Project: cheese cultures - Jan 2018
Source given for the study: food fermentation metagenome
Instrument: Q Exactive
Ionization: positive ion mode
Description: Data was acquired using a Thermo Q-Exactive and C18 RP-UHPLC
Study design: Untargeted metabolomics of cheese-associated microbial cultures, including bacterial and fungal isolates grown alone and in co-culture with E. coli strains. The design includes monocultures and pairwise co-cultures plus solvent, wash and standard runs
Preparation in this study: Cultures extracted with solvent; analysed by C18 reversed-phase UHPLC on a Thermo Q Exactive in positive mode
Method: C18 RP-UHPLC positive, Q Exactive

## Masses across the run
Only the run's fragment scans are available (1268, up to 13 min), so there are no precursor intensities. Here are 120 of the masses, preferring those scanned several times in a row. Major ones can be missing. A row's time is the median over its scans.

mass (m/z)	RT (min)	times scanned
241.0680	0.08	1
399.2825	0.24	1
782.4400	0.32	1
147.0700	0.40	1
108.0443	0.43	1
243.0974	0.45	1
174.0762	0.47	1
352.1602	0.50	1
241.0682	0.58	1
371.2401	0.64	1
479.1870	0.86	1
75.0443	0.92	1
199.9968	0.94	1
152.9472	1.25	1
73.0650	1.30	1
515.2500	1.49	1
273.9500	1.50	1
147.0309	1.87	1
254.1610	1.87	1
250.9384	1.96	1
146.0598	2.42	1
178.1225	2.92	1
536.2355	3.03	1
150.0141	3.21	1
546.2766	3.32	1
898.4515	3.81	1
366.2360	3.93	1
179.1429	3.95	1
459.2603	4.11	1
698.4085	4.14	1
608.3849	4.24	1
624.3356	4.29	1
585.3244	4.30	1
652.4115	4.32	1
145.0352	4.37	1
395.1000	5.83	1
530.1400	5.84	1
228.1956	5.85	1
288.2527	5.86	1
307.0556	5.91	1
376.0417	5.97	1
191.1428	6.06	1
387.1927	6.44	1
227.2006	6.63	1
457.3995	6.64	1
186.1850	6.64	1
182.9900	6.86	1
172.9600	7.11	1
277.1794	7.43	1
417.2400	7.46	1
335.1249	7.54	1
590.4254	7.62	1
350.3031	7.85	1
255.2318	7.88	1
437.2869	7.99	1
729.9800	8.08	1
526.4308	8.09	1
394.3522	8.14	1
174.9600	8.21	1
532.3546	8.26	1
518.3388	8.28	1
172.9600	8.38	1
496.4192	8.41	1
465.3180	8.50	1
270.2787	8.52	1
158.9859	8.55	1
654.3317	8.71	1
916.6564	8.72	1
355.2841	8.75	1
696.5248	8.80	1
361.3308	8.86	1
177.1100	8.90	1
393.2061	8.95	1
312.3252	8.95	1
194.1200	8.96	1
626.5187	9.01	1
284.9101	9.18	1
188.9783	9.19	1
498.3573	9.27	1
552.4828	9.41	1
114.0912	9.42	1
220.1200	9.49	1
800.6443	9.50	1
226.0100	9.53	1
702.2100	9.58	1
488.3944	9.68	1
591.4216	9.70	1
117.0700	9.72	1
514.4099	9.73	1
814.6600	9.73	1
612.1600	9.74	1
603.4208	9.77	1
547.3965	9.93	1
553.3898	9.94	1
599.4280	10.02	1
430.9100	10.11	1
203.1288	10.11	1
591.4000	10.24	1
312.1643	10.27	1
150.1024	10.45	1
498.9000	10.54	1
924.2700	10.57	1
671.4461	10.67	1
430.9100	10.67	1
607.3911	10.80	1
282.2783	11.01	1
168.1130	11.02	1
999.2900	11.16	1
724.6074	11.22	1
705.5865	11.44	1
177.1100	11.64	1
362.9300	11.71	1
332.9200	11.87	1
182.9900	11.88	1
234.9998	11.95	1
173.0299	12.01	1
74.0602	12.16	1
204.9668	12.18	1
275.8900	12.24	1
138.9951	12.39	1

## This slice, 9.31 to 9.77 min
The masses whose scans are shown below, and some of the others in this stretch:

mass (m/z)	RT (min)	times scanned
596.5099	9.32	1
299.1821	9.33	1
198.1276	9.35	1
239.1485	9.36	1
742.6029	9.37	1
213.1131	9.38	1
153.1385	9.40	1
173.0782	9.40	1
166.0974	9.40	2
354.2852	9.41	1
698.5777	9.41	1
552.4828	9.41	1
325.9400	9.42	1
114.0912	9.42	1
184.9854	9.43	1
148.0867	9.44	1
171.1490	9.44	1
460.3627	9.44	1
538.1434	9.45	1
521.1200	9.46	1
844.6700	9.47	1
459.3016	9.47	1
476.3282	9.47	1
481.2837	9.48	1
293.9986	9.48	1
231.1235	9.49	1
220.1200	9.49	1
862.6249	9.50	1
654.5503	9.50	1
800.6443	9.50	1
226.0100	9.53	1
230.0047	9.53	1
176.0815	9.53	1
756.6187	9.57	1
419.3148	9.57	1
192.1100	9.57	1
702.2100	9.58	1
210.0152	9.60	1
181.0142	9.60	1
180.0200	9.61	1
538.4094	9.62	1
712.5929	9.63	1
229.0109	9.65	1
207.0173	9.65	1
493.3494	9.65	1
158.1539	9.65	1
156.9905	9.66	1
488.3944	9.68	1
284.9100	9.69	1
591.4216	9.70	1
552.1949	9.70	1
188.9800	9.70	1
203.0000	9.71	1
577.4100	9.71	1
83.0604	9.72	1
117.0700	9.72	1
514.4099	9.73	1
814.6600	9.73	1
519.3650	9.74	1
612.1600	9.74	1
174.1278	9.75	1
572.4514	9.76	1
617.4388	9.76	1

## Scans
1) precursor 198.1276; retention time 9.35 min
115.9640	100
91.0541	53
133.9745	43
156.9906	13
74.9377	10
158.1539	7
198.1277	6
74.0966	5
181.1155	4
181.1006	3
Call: The ion is C14H16N+. Much of the strong signal is not assigned to this ion.

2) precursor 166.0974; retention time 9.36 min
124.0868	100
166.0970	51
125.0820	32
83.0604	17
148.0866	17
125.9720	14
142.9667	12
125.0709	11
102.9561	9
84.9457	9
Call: Likely formula C8H11N3O ([M+H]+, ion C8H12N3O+).
Peak assignments:
- 83.0604 C4H7N2+ loss of C4H5NO
- 124.0868 C6H10N3+ loss of C2H2O
- 125.0709 C6H9N2O+ loss of C2H3N
- 148.0866 C8H10N3+ loss of H2O
- 166.0970 C8H12N3O+ precursor
Ranked candidates for C8H11N3O [M+H]+:
- N-(2,5-dimethylpyrimidin-4-yl)acetamide, CC(=O)Nc1nc(C)ncc1C (in silico), p=9%
- CC(=O)Nc1cnc(C)nc1C (in silico), p=4%
- CC(=O)Nc1nc(C)cnc1C (in silico), p=4%
- not listed, p=83%

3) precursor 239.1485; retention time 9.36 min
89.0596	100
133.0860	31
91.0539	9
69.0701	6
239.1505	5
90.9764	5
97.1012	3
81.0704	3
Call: [M+H]+ of C10H22O6; best candidate, uncertain: pentaethylene glycol, OCCOCCOCCOCCOCCO.
Peak assignments:
- 69.0701 C5H9+
- 89.0596 C4H9O2+
- 91.0539 C7H7+
- 133.0860 C6H13O3+
- 239.1505 C10H23O6+ precursor
Ranked candidates for C10H22O6 [M+H]+:
- pentaethylene glycol, OCCOCCOCCOCCOCCO, p=66%
- not listed, p=34%

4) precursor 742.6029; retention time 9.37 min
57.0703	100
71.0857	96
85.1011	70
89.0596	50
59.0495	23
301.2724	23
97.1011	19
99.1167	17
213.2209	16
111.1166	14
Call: Likely formula C39H80O11 ([M+NH4]+, ion C39H84NO11+).
Peak assignments:
- 57.0703 C4H9+
- 59.0495 C3H7O+
- 71.0857 C5H11+
- 85.1011 C6H13+
- 97.1011 C7H13+
- 99.1167 C7H15+
- 111.1166 C8H15+
- 213.2209 C14H29O+
- 301.2724 C18H37O3+
Ranked candidates for C39H80O11 [M+NH4]+:
- CCCCCCCCCCCCOCCOCCOCCOCCOCCOCCOCCOCCOCCOCCOCCCCCCC, p=5%
- CCCCCCCCCCCCOCCOCCOCCOCC(C)OCC(C)OCC(C)OCC(C)OCC(C)OCC(C)OCC(C)O (in silico), p=5%
- CCCCCCCCCCCCOCC(C)OCC(C)OCC(C)OCC(C)OCC(C)OCC(C)OCC(C)OCCOCCOCCO (in silico), p=3%
- not listed, p=87%

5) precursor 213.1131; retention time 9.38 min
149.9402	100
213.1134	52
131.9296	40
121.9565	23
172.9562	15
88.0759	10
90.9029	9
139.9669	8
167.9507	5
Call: Likely inorganic or metal-containing ion. This scan alone may not settle the call.

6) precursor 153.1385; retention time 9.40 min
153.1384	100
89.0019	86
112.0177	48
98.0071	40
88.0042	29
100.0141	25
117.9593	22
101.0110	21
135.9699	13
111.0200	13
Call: The ion is C9H17N2+. This ion alone may not settle the call. Much of the strong signal is not assigned to this ion.

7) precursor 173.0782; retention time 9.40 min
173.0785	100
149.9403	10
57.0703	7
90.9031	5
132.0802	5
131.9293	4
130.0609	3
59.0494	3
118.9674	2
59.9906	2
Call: Likely inorganic or metal-containing ion. This scan alone may not settle the call.

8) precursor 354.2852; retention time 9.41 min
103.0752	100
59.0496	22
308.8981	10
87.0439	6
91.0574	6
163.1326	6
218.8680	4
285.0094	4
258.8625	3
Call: Likely formula C17H36O6 ([M+NH4]+, ion C17H40NO6+). Class: Organooxygen compounds.
Peak assignments:
- 59.0496 C3H7O+
- 87.0439 C4H7O2+
- 103.0752 C5H11O2+
- 163.1326 C8H19O3+
Ranked candidates for C17H36O6 [M+NH4]+:
- CCCCOCCOCCOCOCCOCCOCCCC, p=21%
- CCCCCCOCCOCCOCCOCCOCCOC, p=7%
- not listed, p=72%

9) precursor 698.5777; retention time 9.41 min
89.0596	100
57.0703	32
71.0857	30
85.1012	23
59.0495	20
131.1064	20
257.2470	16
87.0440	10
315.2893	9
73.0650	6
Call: [M+NH4]+ of C37H76O10; a weak lead is CCCCCCCCCCCCCCOCC(C)OCC(C)OCC(C)OCC(C)OCC(C)OCCOCCOCCOCCO or something close to it. Class: Organooxygen compounds.
Peak assignments:
- 57.0703 C4H9+
- 59.0495 C3H7O+
- 71.0857 C5H11+
- 73.0650 C4H9O+
- 85.1012 C6H13+
- 87.0440 C4H7O2+
- 131.1064 C7H15O2+
- 257.2470 C16H33O2+
- 315.2893 C19H39O3+

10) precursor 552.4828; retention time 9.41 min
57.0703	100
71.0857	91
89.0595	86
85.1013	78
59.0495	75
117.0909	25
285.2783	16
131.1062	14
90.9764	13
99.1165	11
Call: Likely formula C30H62O7 ([M+NH4]+, ion C30H66NO7+).
Peak assignments:
- 57.0703 C4H9+
- 59.0495 C3H7O+
- 71.0857 C5H11+
- 85.1013 C6H13+
- 99.1165 C7H15+
- 117.0909 C6H13O2+
- 131.1062 C7H15O2+
- 285.2783 C18H37O2+
Ranked candidates for C30H62O7 [M+NH4]+:
- CCCCCCCCCCCCOCC(C)OCC(C)OCC(C)OCC(C)OCC(C)OCC(C)O, p=38%
- CCCCCCCCCCCCCCCOCC(C)OCC(C)OCC(C)OCCOCCOCCO, p=5%
- not listed, p=57%

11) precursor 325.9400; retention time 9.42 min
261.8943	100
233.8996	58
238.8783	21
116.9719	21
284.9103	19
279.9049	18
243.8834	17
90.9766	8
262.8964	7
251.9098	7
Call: Likely inorganic or metal-containing ion.

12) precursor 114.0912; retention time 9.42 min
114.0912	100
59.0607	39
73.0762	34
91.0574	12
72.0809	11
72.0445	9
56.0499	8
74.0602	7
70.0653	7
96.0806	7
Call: Likely formula C6H11NO ([M+H]+, ion C6H12NO+).

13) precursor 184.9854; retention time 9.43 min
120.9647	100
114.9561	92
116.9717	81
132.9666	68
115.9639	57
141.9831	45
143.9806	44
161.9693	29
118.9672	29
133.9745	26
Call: Likely inorganic or metal-containing ion.

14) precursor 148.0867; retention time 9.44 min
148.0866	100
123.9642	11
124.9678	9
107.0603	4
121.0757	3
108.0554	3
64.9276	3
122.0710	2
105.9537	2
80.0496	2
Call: Tentative composition C8H10N3+.

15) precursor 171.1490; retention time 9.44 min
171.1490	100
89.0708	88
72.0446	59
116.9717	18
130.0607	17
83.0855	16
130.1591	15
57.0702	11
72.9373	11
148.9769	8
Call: [M+H]+ of C9H18N2O; best candidate, uncertain: 3-Cyclohexyl-1,1-dimethylurea, CN(C)C(=O)NC1CCCCC1.
Peak assignments:
- 57.0702 C4H9+
- 72.0446 C3H6NO+ loss of C6H13N
- 83.0855 C6H11+ loss of C3H8N2O
- 89.0708 C3H9N2O+ loss of C6H10
- 171.1490 C9H19N2O+ precursor
Ranked candidates for C9H18N2O [M+H]+:
- 3-Cyclohexyl-1,1-dimethylurea, CN(C)C(=O)NC1CCCCC1, p=52%
- not listed, p=48%

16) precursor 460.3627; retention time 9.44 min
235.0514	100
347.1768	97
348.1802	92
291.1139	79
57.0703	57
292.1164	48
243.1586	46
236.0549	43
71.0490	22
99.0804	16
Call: The ion is C25H50NO6+. This scan alone may not settle the call. Much of the strong signal is not assigned to this ion.

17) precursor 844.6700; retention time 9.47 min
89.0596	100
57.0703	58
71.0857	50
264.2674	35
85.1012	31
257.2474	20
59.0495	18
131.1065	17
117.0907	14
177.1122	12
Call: The ion is C44H94NO13+.
Peak assignments:
- 57.0703 C4H9+
- 59.0495 C3H7O+
- 71.0857 C5H11+
- 85.1012 C6H13+
- 117.0907 C6H13O2+
- 131.1065 C7H15O2+
- 257.2474 C16H33O2+
- 264.2674 C18H34N+

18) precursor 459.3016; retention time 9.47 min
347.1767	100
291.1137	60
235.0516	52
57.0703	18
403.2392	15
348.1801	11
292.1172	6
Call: Likely formula C28H43O3P ([M+H]+, ion C28H44O3P+).
Peak assignments:
- 57.0703 C4H9+
- 235.0516 C12H12O3P+
- 291.1137 C16H20O3P+
- 347.1767 C20H28O3P+
- 403.2392 C24H36O3P+ loss of C4H8
Ranked candidates for C28H43O3P [M+H]+:
- bis(2,4-ditert-butylphenyl) hydrogen phosphite, CC(C)(C)c1ccc(OP(O)Oc2ccc(C(C)(C)C)cc2C(C)(C)C)c(C(C)(C)C)c1, p=49%
- bis(3,5-ditert-butylphenyl) hydrogen phosphite, CC(C)(C)c1cc(OP(O)Oc2cc(C(C)(C)C)cc(C(C)(C)C)c2)cc(C(C)(C)C)c1, p=3%
- bis(3,4-ditert-butylphenyl) hydrogen phosphite, CC(C)(C)c1ccc(OP(O)Oc2ccc(C(C)(C)C)c(C(C)(C)C)c2)cc1C(C)(C)C, p=3%
- not listed, p=45%

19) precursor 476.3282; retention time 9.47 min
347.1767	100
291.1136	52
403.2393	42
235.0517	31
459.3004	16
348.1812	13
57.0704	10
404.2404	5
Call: Appears at about the same time as scan 18, and together they fit one molecule, C28H43O3P, as [M+H]+ there and [M+NH4]+ here. [M+NH4]+ of C28H43O3P; best candidate, uncertain: bis(2,4-ditert-butylphenyl) hydrogen phosphite, CC(C)(C)c1ccc(OP(O)Oc2ccc(C(C)(C)C)cc2C(C)(C)C)c(C(C)(C)C)c1. Class: Benzene and substituted derivatives.
Peak assignments:
- 57.0704 C4H9+
- 235.0517 C12H12O3P+
- 291.1136 C16H20O3P+
- 347.1767 C20H28O3P+
- 403.2393 C24H36O3P+ loss of C4H11N
- 459.3004 C28H44O3P+ loss of NH3
Ranked candidates for C28H43O3P [M+NH4]+:
- bis(2,4-ditert-butylphenyl) hydrogen phosphite, CC(C)(C)c1ccc(OP(O)Oc2ccc(C(C)(C)C)cc2C(C)(C)C)c(C(C)(C)C)c1, p=59%
- not listed, p=41%

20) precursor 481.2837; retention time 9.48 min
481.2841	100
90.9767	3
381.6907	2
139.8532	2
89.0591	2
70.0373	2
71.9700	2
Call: Elutes with scan 19, and the two masses fit one molecule, C28H43O3P, as [M+NH4]+ there and [M+Na]+ here. That would make the ion C28H43NaO3P+.

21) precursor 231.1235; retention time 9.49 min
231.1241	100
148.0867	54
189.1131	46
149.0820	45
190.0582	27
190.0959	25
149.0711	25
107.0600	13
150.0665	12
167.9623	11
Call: The ion is C12H15N4O+.
Peak assignments:
- 107.0600 C6H7N2+
- 148.0867 C8H10N3+ loss of C4H5NO
- 149.0711 C8H9N2O+ loss of C4H6N2
- 149.0820 C7H9N4+ loss of C5H6O
- 150.0665 C7H8N3O+ loss of C5H7N
- 189.1131 C10H13N4+ loss of C2H2O
- 231.1241 C12H15N4O+ precursor

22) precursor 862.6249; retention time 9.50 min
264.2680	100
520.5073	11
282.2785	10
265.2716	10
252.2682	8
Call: Lipid Hex2Cer 18:1;O2/16:0 (C46H87NO13, [M+H]+), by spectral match. Double-bond positions are not determined.
Peak assignments:
- 252.2682 C17H34N+
- 264.2680 C18H34N+
- 282.2785 C18H36NO+
- 520.5073 C34H66NO2+

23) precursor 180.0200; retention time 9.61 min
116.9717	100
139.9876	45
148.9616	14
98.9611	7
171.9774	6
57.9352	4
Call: Likely inorganic or metal-containing ion.

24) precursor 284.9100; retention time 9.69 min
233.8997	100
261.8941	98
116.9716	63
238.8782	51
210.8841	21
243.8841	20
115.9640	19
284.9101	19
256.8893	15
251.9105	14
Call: Likely inorganic or metal-containing ion.

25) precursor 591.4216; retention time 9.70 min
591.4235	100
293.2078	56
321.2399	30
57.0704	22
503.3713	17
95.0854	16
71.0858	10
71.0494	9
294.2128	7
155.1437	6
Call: Tentative composition C33H60NaO7+.
Peak assignments:
- 57.0704 C4H9+
- 71.0494 C4H7O+
- 71.0858 C5H11+
- 95.0854 C7H11+
- 155.1437 C10H19O+
- 293.2078 C16H30NaO3+
- 321.2399 C18H34NaO3+
- 591.4235 C33H60NaO7+ precursor

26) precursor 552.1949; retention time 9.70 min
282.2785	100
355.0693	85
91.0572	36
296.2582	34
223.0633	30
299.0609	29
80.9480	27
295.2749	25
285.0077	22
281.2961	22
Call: Likely siloxane background ion. This scan alone may not settle the call.

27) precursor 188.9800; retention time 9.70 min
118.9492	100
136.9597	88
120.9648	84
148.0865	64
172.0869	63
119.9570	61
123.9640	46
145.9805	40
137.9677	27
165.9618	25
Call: Likely inorganic or metal-containing ion. This scan alone may not settle the call.

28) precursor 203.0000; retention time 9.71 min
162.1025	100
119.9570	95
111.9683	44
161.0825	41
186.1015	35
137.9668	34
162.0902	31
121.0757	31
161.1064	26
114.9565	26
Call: Unknown.

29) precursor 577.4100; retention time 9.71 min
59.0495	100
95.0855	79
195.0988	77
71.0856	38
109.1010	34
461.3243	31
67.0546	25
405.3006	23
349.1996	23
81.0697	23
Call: Low-mass fragments fit 109.1010 C8H13+, 95.0855 C7H11+, 81.0697 C6H9+, 71.0856 C5H11+, 67.0546 C5H7+, 59.0495 C3H7O+.

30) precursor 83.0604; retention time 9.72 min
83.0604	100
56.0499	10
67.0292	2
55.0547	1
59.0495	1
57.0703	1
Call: Likely formula C4H6N2 ([M+H]+, ion C4H7N2+).
Peak assignments:
- 56.0499 C3H6N+ loss of HCN
- 67.0292 C3H3N2+ loss of CH4
- 83.0604 C4H7N2+ precursor
Ranked candidates for C4H6N2 [M+H]+:
- 1-Methylimidazole, Cn1ccnc1, p=35%
- 4-methylimidazole, Cc1cnc[nH]1, p=14%
- Fomepizole, Cc1cn[nH]c1, p=6%
- 2-Methylimidazole, Cc1ncc[nH]1, p=6%
- not listed, p=39%

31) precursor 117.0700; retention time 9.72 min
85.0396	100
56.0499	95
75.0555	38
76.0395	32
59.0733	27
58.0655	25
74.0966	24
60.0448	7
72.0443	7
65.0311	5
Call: Unassigned.

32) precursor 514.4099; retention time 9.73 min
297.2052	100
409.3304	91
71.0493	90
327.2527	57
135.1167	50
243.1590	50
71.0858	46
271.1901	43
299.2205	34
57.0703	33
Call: Tentative composition C29H56NO6+.
Peak assignments:
- 57.0703 C4H9+
- 71.0493 C4H7O+
- 71.0858 C5H11+
- 135.1167 C10H15+
- 243.1590 C13H23O4+
- 271.1901 C15H27O4+
- 297.2052 C17H29O4+
- 299.2205 C17H31O4+
- 327.2527 C19H35O4+
- 409.3304 C25H45O4+

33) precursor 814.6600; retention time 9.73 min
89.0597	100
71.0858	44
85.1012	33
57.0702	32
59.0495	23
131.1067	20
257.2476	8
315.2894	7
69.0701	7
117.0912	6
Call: [M+NH4]+ of C43H88O12; a weak lead is CCCCCCCCCCCCCCCCCCOCCOCCOCCCCCOCCOCCOCCOCCOCCOCCOCCOCCO or something close to it.
Peak assignments:
- 57.0702 C4H9+
- 59.0495 C3H7O+
- 69.0701 C5H9+
- 71.0858 C5H11+
- 85.1012 C6H13+
- 117.0912 C6H13O2+
- 131.1067 C7H15O2+
- 257.2476 C16H33O2+
- 315.2894 C19H39O3+

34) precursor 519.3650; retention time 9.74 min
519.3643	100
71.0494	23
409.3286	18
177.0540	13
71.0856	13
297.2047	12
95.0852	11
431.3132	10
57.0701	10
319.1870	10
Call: Tentative composition C29H52NaO6+.
Peak assignments:
- 57.0701 C4H9+
- 71.0494 C4H7O+
- 71.0856 C5H11+
- 95.0852 C7H11+
- 177.0540 C10H9O3+
- 319.1870 C17H28NaO4+
- 409.3286 C23H46NaO4+
- 519.3643 C29H52NaO6+ precursor

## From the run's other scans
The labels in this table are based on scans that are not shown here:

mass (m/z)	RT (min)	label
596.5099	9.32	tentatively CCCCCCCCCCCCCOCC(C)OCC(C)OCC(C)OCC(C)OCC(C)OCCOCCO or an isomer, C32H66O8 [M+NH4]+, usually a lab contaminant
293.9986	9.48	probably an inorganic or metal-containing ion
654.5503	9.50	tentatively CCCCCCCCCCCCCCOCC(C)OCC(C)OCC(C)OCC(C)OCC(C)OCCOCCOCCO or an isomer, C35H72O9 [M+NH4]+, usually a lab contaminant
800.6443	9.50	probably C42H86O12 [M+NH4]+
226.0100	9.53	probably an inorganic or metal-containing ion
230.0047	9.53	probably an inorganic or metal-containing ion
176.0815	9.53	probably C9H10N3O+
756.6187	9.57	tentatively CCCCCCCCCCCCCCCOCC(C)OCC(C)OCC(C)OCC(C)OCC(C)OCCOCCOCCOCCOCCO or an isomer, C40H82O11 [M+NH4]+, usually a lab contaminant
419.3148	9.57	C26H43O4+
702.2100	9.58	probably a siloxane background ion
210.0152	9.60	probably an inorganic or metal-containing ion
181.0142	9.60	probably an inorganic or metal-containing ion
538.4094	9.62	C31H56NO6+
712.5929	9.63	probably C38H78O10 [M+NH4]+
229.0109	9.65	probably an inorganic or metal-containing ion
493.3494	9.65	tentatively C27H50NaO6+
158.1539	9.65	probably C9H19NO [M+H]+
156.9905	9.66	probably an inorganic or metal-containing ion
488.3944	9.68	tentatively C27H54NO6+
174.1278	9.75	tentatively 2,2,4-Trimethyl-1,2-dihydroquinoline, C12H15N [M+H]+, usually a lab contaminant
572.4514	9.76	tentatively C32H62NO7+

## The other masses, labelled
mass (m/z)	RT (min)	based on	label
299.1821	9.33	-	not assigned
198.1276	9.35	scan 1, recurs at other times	probably C14H16N+ (the spectrum may be mixed) (perhaps background, or a peak's tail)
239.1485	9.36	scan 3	tentatively pentaethylene glycol, C10H22O6 [M+H]+, usually a lab contaminant
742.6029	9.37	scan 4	probably C39H80O11 [M+NH4]+
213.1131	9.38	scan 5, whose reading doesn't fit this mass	not assigned
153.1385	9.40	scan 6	probably C9H17N2+ (the spectrum may be mixed)
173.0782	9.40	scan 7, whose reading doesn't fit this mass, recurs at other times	not assigned (perhaps background, or a peak's tail)
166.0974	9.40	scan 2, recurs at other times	probably C8H11N3O [M+H]+ (perhaps background, or a peak's tail)
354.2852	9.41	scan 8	probably C17H36O6 [M+NH4]+
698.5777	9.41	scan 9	tentatively CCCCCCCCCCCCCCOCC(C)OCC(C)OCC(C)OCC(C)OCC(C)OCCOCCOCCOCCO or an isomer, C37H76O10 [M+NH4]+, usually a lab contaminant
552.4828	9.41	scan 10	probably C30H62O7 [M+NH4]+
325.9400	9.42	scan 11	probably an inorganic or metal-containing ion
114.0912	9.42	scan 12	probably C6H11NO [M+H]+
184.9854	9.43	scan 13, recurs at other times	probably an inorganic or metal-containing ion (perhaps background, or a peak's tail)
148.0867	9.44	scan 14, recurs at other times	tentatively C8H10N3+ (perhaps background, or a peak's tail)
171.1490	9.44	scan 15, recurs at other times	tentatively 3-Cyclohexyl-1,1-dimethylurea, C9H18N2O [M+H]+ (perhaps background, or a peak's tail)
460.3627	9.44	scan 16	probably C25H50NO6+ (the spectrum may be mixed)
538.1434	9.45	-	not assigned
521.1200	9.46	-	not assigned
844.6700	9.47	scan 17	C44H94NO13+
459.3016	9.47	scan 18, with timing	probably [M+H]+ of the molecule that gives 476.3282 (C28H43O3P), usually a lab contaminant
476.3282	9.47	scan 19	tentatively bis(2,4-ditert-butylphenyl) hydrogen phosphite, C28H43O3P [M+NH4]+, usually a lab contaminant
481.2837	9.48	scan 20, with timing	probably [M+Na]+ of the molecule that gives 476.3282 (C28H43O3P), usually a lab contaminant
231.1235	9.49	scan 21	C12H15N4O+
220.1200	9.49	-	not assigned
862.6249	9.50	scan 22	putatively Hex2Cer 18:1;O2/16:0, C46H87NO13 [M+H]+
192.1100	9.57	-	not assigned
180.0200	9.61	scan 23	probably an inorganic or metal-containing ion
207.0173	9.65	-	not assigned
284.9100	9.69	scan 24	probably an inorganic or metal-containing ion
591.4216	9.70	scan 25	tentatively C33H60NaO7+
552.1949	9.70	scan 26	probably a siloxane background ion
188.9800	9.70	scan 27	probably an inorganic or metal-containing ion
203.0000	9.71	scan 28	not assigned
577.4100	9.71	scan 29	not assigned
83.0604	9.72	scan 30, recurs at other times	probably C4H6N2 [M+H]+ (perhaps background, or a peak's tail)
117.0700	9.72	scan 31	not assigned
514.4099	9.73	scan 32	tentatively C29H56NO6+
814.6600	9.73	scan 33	tentatively CCCCCCCCCCCCCCCCCCOCCOCCOCCCCCOCCOCCOCCOCCOCCOCCOCCOCCO or an isomer, C43H88O12 [M+NH4]+, usually a lab contaminant
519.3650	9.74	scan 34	tentatively C29H52NaO6+
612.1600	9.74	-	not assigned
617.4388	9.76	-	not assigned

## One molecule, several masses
- At 9.47 min, 3 masses probably come from one molecule, tentatively bis(2,4-ditert-butylphenyl) hydrogen phosphite (C28H43O3P), usually a lab contaminant: 476.3282 [M+NH4]+, 459.3016 [M+H]+ and 481.2837 [M+Na]+.